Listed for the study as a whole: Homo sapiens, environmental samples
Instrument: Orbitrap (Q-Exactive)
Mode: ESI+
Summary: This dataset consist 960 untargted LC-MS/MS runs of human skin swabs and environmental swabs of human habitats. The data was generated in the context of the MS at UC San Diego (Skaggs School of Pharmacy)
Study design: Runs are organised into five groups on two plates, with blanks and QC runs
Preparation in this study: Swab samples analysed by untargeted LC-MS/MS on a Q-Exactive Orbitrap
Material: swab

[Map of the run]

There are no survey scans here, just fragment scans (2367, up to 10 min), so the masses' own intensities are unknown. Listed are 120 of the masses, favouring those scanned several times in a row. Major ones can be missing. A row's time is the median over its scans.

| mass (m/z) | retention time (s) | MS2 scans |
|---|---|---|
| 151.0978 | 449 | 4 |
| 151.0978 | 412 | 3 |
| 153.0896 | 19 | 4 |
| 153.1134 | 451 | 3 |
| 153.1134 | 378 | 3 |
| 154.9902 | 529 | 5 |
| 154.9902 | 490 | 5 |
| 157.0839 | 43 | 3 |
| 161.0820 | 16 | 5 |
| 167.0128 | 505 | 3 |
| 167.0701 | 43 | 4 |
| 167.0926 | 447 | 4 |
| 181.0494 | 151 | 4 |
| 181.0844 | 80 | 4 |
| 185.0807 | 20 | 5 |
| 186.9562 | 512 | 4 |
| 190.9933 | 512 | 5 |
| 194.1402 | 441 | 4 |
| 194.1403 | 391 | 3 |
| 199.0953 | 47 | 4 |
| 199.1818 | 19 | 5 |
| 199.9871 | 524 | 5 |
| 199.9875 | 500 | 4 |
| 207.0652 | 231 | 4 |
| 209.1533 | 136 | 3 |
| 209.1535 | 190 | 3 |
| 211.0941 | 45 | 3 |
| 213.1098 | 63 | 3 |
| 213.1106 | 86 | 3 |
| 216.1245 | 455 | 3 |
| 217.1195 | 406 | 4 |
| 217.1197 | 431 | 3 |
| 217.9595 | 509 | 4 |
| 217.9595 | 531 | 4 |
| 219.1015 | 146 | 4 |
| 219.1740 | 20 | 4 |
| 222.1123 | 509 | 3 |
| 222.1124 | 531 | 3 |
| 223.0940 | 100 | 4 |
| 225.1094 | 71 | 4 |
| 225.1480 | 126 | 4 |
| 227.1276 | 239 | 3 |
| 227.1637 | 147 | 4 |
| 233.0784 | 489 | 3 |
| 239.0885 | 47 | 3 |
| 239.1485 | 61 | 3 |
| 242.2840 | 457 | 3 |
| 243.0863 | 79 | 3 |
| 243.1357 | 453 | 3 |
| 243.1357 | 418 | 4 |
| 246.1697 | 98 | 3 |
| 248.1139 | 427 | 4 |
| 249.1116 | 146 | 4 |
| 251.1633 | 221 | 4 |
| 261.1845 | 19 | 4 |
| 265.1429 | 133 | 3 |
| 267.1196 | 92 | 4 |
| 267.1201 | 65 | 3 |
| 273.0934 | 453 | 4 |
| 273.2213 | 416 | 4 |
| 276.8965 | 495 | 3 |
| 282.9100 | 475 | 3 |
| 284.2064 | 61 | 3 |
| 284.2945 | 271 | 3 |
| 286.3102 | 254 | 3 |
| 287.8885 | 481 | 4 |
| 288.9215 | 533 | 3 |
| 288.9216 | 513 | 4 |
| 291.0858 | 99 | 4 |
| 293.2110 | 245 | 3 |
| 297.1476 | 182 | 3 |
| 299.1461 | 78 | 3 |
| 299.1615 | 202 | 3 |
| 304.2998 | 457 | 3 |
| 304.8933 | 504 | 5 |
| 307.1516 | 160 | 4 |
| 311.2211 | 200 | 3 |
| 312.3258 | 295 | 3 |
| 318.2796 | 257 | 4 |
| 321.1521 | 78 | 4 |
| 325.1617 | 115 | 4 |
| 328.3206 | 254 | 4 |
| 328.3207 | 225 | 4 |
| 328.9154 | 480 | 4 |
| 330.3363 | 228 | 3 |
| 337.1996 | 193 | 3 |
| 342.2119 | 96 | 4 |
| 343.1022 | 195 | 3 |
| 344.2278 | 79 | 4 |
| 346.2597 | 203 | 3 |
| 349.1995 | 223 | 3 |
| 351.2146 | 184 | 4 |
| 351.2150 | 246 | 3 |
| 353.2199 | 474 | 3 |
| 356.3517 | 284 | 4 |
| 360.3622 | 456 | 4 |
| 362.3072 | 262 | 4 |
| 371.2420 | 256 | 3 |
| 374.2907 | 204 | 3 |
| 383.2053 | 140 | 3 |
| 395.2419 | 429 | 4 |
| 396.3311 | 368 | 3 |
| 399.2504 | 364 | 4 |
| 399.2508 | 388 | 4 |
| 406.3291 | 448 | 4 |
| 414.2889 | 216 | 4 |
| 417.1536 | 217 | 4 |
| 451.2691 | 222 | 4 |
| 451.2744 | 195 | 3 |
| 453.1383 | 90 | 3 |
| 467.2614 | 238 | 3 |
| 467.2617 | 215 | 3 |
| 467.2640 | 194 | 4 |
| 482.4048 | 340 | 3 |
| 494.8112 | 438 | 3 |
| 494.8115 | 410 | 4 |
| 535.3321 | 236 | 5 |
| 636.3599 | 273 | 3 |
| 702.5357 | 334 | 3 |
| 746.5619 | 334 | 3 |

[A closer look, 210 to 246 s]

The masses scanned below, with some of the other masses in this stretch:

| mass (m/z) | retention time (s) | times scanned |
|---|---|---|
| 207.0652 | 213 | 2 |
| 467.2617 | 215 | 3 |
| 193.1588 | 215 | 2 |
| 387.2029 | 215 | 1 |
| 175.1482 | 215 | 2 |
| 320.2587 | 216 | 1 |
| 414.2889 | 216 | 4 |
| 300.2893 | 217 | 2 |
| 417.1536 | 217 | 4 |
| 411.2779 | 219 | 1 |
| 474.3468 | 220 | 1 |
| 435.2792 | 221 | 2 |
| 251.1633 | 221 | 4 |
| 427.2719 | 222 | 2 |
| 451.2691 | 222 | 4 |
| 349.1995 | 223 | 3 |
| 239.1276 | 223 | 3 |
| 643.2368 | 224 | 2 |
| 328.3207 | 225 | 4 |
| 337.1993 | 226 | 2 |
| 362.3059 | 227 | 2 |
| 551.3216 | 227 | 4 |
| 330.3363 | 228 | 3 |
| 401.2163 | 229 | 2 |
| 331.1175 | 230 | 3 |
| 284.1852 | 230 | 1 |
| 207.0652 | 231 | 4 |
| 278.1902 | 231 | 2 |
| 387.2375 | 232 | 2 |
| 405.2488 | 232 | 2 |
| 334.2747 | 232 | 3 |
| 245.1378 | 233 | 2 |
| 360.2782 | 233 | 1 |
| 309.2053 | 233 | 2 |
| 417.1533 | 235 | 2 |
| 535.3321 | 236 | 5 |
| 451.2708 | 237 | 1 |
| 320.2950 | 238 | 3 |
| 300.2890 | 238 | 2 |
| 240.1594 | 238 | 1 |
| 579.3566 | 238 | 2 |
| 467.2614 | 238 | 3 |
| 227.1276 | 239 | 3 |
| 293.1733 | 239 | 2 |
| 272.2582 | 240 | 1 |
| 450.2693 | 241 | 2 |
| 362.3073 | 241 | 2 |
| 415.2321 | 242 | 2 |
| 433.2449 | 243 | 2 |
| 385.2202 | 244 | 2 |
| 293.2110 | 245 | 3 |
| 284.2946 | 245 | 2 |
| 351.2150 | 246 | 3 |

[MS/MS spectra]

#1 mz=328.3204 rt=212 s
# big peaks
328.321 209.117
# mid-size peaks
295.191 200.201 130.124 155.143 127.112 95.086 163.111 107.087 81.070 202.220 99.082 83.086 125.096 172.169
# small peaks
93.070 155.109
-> Tentative composition C20H42NO2+. The call may need more than this one scan.

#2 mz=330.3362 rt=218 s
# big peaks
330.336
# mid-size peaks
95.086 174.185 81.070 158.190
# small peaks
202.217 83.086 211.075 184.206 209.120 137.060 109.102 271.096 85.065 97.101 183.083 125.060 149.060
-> Tentative composition C20H44NO2+. (p = 0.79).
Assigned peaks:
- 330.336 C20H44NO2+ (precursor)
- 202.217 C12H28NO+ loss of C8H16O
- 184.206 C12H26N+ loss of C8H18O2
- 174.185 C10H24NO+ loss of C10H20O
- 158.190 C10H24N+ loss of C10H20O2
- 109.102 C8H13+
- 97.101 C7H13+
- 95.086 C7H11+
- 85.065 C5H9O+
- 83.086 C6H11+
- 81.070 C6H9+

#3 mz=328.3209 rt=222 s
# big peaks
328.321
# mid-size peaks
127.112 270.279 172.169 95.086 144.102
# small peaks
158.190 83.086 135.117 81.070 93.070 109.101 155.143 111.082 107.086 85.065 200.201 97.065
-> Tentative composition C20H42NO2+. A better scan would help confirm this. (p = 0.86).
Assigned peaks:
- 328.321 C20H42NO2+ (precursor)
- 270.279 C17H36NO+ loss of C3H6O
- 200.201 C12H26NO+ loss of C8H16O
- 172.169 C10H22NO+ loss of C10H20O
- 158.190 C10H24N+ loss of C10H18O2
- 155.143 C10H19O+ loss of C10H23NO
- 135.117 C10H15+
- 127.112 C8H15O+
- 109.101 C8H13+
- 107.086 C8H11+
- 97.065 C6H9O+
- 95.086 C7H11+
- 93.070 C7H9+
- 85.065 C5H9O+
- 83.086 C6H11+
- 81.070 C6H9+

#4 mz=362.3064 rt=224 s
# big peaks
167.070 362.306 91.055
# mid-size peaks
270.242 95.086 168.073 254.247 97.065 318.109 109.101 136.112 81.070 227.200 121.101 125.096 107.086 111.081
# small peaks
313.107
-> Tentative composition C23H40NO2+.

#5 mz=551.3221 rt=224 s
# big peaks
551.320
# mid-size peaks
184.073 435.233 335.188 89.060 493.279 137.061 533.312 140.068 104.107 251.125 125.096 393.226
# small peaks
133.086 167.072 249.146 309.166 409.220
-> Losses from the precursor: H2O to 533.312. Fragments with one fitting formula: 133.086 C6H13O3+, 125.096 C8H13O+, 104.107 C5H14NO+, 89.060 C4H9O2+. Commonly read as 133.086 (polyethylene glycol unit), 104.107 (choline), 89.060 (polyethylene glycol unit), though other structures fit.

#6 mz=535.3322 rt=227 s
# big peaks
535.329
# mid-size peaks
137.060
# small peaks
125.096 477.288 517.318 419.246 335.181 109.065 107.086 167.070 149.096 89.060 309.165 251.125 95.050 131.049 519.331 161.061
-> Fragments with one fitting formula: 149.096 C10H13O+, 125.096 C8H13O+, 109.065 C7H9O+, 107.086 C8H11+.

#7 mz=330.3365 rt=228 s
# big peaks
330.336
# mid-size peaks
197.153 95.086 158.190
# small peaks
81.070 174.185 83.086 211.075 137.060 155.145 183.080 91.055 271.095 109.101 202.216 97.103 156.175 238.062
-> Tentative composition C20H44NO2+.

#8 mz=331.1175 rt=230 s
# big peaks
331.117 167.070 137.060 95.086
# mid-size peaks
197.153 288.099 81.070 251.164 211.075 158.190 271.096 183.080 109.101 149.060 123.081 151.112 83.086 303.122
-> C18H19O6+; most likely C18H18O6 as [M+H]+. No structure assigned. (p = 0.78).
Assigned peaks:
- 331.117 C18H19O6+ (precursor)
- 303.122 C17H19O5+ loss of CO
- 288.099 C16H16O5+•
- 271.096 C16H15O4+ loss of C2H4O2
- 211.075 C14H11O2+ loss of C4H8O4
- 183.080 C13H11O+ loss of C5H8O5
- 167.070 C9H11O3+ loss of C9H8O3
- 151.112 C10H15O+ loss of C8H4O5
- 149.060 C9H9O2+ loss of C9H10O4
- 137.060 C8H9O2+ loss of C10H10O4
- 123.081 C8H11O+
- 109.101 C8H13+
- 95.086 C7H11+
- 83.086 C6H11+
- 81.070 C6H9+

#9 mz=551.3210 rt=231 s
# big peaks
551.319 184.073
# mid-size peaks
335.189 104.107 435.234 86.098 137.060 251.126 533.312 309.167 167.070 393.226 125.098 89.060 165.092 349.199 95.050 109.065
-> Fragments with one fitting formula: 109.065 C7H9O+, 104.107 C5H14NO+, 95.050 C6H7O+, 89.060 C4H9O2+.

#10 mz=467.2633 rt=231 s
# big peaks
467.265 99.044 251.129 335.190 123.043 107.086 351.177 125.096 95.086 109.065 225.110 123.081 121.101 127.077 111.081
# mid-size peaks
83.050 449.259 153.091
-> Tentative composition C25H39O8+. A better scan would help confirm this.

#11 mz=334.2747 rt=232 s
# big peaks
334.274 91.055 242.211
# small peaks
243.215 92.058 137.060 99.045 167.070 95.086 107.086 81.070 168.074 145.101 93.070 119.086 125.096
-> C21H36NO2+; most likely C21H36NO2 as [M]+. No structure assigned. (p = 0.84).
Assigned peaks:
- 334.274 C21H36NO2+ (precursor)
- 242.211 C14H28NO2+ loss of C7H8
- 145.101 C11H13+ loss of C10H23NO2
- 137.060 C8H9O2+ loss of C13H27N
- 125.096 C8H13O+
- 119.086 C9H11+
- 107.086 C8H11+
- 99.045 C5H7O2+
- 95.086 C7H11+
- 93.070 C7H9+
- 91.055 C7H7+
- 81.070 C6H9+
Chance of each structure for C21H36NO2 [M]+:
- C[N+](C)(CCCCCCCCCCCC(=O)O)Cc1ccccc1 (in silico) (0.21)
- not listed (0.79)

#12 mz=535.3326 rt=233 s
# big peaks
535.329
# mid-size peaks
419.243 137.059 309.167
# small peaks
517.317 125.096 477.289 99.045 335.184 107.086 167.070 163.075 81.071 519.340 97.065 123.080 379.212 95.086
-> Fragments with one fitting formula: 125.096 C8H13O+, 123.080 C8H11O+, 107.086 C8H11+, 99.045 C5H7O2+, 97.065 C6H9O+, 95.086 C7H11+, 81.071 C6H9+.

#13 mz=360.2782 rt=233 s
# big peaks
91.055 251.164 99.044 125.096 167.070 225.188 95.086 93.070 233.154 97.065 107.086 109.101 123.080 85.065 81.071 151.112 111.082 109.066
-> Fragments with one fitting formula: 151.112 C10H15O+, 125.096 C8H13O+, 123.080 C8H11O+, 109.101 C8H13+, 107.086 C8H11+, 99.044 C5H7O2+, 97.065 C6H9O+, 95.086 C7H11+, 93.070 C7H9+, 91.055 C7H7+, 85.065 C5H9O+. Commonly read as 91.055 (benzyl or tropylium), though other structures fit.

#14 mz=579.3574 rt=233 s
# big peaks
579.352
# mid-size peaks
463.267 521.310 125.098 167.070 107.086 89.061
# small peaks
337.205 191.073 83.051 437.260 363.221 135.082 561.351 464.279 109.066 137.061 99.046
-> Fragments with one fitting formula: 107.086 C8H11+.

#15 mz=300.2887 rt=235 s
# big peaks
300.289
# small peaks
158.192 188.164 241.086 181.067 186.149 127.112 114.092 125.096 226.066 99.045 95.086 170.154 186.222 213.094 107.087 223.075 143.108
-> The ion is C18H38NO2+. A better scan would help confirm this.

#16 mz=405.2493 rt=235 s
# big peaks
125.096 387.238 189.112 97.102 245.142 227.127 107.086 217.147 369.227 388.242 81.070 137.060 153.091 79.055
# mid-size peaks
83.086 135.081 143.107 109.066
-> Tentative composition C20H37O8+.
Assigned peaks:
- 387.238 C20H35O7+ loss of H2O
- 369.227 C20H33O6+ loss of 2 H2O
- 227.127 C12H19O4+ loss of C8H18O4
- 189.112 C9H17O4+
- 153.091 C9H13O2+
- 143.107 C8H15O2+
- 137.060 C8H9O2+
- 135.081 C9H11O+
- 125.096 C8H13O+
- 107.086 C8H11+
- 97.102 C7H13+
- 83.086 C6H11+
- 81.070 C6H9+
- 79.055 C6H7+

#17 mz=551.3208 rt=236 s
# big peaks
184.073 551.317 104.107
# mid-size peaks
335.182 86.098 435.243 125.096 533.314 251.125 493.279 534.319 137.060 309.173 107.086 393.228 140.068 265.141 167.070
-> Fragments with one fitting formula: 125.096 C8H13O+, 107.086 C8H11+, 104.107 C5H14NO+. Commonly read as 104.107 (choline), though other structures fit.

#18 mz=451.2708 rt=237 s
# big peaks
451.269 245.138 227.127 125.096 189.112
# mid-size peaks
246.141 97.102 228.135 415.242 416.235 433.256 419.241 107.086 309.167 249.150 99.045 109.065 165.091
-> Tentative composition C21H40NO9+.

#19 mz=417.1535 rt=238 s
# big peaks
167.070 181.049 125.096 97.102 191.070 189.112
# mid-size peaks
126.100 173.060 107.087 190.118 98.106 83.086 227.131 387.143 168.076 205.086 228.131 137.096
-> C22H25O8+; most likely C22H24O8 as [M+H]+. No structure assigned. (p = 0.72).
Assigned peaks:
- 387.143 C21H23O7+ loss of CH2O
- 205.086 C12H13O3+
- 191.070 C11H11O3+
- 189.112 C9H17O4+
- 181.049 C9H9O4+
- 173.060 C11H9O2+
- 167.070 C9H11O3+
- 137.096 C9H13O+
- 125.096 C8H13O+
- 97.102 C7H13+
- 83.086 C6H11+

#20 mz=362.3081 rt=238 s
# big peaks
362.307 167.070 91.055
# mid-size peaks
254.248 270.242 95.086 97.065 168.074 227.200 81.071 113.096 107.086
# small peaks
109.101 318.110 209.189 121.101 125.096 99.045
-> Fragments with one fitting formula: 125.096 C8H13O+, 121.101 C9H13+, 113.096 C7H13O+, 109.101 C8H13+, 107.086 C8H11+, 99.045 C5H7O2+, 97.065 C6H9O+, 95.086 C7H11+, 91.055 C7H7+, 81.071 C6H9+. Commonly read as 91.055 (benzyl or tropylium), though other structures fit.

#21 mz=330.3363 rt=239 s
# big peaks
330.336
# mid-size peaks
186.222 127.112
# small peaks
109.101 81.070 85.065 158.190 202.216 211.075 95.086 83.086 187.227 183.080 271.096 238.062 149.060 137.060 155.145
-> Tentative composition C20H44NO2+. (p = 0.88).
Assigned peaks:
- 330.336 C20H44NO2+ (precursor)
- 202.216 C12H28NO+ loss of C8H16O
- 186.222 C12H28N+ loss of C8H16O2
- 158.190 C10H24N+ loss of C10H20O2
- 127.112 C8H15O+
- 109.101 C8H13+
- 95.086 C7H11+
- 85.065 C5H9O+
- 83.086 C6H11+
- 81.070 C6H9+

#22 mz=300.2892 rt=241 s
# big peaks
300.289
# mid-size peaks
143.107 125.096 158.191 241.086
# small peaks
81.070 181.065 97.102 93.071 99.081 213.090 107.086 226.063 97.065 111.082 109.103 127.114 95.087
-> The ion is C18H38NO2+.

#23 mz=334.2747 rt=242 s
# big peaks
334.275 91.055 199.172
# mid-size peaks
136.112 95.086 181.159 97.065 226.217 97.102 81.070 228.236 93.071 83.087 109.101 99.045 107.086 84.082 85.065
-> C21H36NO2+; most likely C21H36NO2 as [M]+. No structure assigned. (p = 0.74).
Assigned peaks:
- 334.275 C21H36NO2+ (precursor)
- 226.217 C14H28NO+ loss of C7H8O
- 181.159 C12H21O+ loss of C9H15NO
- 136.112 C9H14N+ loss of C12H22O2
- 109.101 C8H13+
- 107.086 C8H11+
- 99.045 C5H7O2+
- 97.102 C7H13+
- 97.065 C6H9O+
- 95.086 C7H11+
- 91.055 C7H7+
- 85.065 C5H9O+
- 81.070 C6H9+

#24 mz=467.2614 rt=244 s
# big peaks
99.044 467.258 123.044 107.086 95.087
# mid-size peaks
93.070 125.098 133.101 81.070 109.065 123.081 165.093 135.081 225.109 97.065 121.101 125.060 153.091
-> Fragments with one fitting formula: 135.081 C9H11O+, 133.101 C10H13+, 125.060 C7H9O2+, 123.081 C8H11O+, 121.101 C9H13+, 109.065 C7H9O+, 107.086 C8H11+, 99.044 C5H7O2+, 97.065 C6H9O+, 93.070 C7H9+, 81.070 C6H9+.

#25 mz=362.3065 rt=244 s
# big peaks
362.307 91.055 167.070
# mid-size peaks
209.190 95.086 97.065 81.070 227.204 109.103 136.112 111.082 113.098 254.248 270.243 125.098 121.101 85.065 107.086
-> C23H40NO2+; most likely C23H40NO2 as [M]+. No structure assigned. (p = 0.86).
Assigned peaks:
- 362.307 C23H40NO2+ (precursor)
- 270.243 C16H32NO2+ loss of C7H8
- 254.248 C16H32NO+ loss of C7H8O
- 209.190 C14H25O+ loss of C9H15NO
- 136.112 C9H14N+
- 121.101 C9H13+
- 107.086 C8H11+
- 97.065 C6H9O+
- 95.086 C7H11+
- 91.055 C7H7+
- 85.065 C5H9O+
- 81.070 C6H9+
Chance of each structure for C23H40NO2 [M]+:
- C[N+](C)(CCCCCCCCCCCCCC(=O)O)Cc1ccccc1 (0.11)
- not listed (0.89)

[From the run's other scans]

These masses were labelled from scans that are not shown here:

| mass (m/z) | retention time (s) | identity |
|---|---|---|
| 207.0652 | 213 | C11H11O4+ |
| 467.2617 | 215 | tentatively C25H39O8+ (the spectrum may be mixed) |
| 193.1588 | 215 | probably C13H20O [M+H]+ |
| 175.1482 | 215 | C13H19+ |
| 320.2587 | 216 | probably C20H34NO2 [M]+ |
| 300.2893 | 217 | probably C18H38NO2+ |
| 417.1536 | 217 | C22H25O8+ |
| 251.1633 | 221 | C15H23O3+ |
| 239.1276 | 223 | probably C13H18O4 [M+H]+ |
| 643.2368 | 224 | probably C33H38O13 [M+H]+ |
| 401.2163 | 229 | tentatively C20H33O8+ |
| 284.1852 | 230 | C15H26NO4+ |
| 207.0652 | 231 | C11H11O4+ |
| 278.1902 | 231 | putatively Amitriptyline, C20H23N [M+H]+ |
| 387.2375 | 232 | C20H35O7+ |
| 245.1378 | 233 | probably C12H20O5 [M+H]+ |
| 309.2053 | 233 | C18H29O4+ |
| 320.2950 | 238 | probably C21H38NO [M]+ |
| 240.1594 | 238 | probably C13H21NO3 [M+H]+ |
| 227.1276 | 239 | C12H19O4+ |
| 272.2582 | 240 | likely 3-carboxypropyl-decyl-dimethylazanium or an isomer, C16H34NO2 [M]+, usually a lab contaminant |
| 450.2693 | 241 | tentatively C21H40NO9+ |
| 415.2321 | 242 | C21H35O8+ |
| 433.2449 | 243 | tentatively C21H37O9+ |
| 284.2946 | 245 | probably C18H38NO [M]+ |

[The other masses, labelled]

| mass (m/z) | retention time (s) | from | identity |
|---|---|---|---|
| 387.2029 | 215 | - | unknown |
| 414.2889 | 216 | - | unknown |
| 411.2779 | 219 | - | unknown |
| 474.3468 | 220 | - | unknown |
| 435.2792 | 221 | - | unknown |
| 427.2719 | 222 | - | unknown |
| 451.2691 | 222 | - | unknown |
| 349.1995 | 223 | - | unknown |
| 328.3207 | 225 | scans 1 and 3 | tentatively C20H42NO2+ |
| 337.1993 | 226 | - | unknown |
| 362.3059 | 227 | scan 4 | tentatively C23H40NO2+ |
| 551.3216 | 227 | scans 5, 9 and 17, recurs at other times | unknown (perhaps background, or a peak's tail) |
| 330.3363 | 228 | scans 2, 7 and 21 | tentatively C20H44NO2+ |
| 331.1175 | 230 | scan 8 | probably C18H18O6 [M+H]+ |
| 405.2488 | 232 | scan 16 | tentatively C20H37O8+ |
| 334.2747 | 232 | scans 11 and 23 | probably C21H36NO2 [M]+ |
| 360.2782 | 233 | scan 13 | unknown |
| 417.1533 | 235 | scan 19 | probably C22H24O8 [M+H]+ |
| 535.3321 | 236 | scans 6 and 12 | unknown |
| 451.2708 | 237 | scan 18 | perhaps an isotope peak of C21H40NO9+ |
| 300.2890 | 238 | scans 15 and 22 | probably C18H38NO2+ |
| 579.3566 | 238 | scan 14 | unknown |
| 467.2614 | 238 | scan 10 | tentatively C25H39O8+ |
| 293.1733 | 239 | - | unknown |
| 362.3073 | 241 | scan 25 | probably C23H40NO2 [M]+ |
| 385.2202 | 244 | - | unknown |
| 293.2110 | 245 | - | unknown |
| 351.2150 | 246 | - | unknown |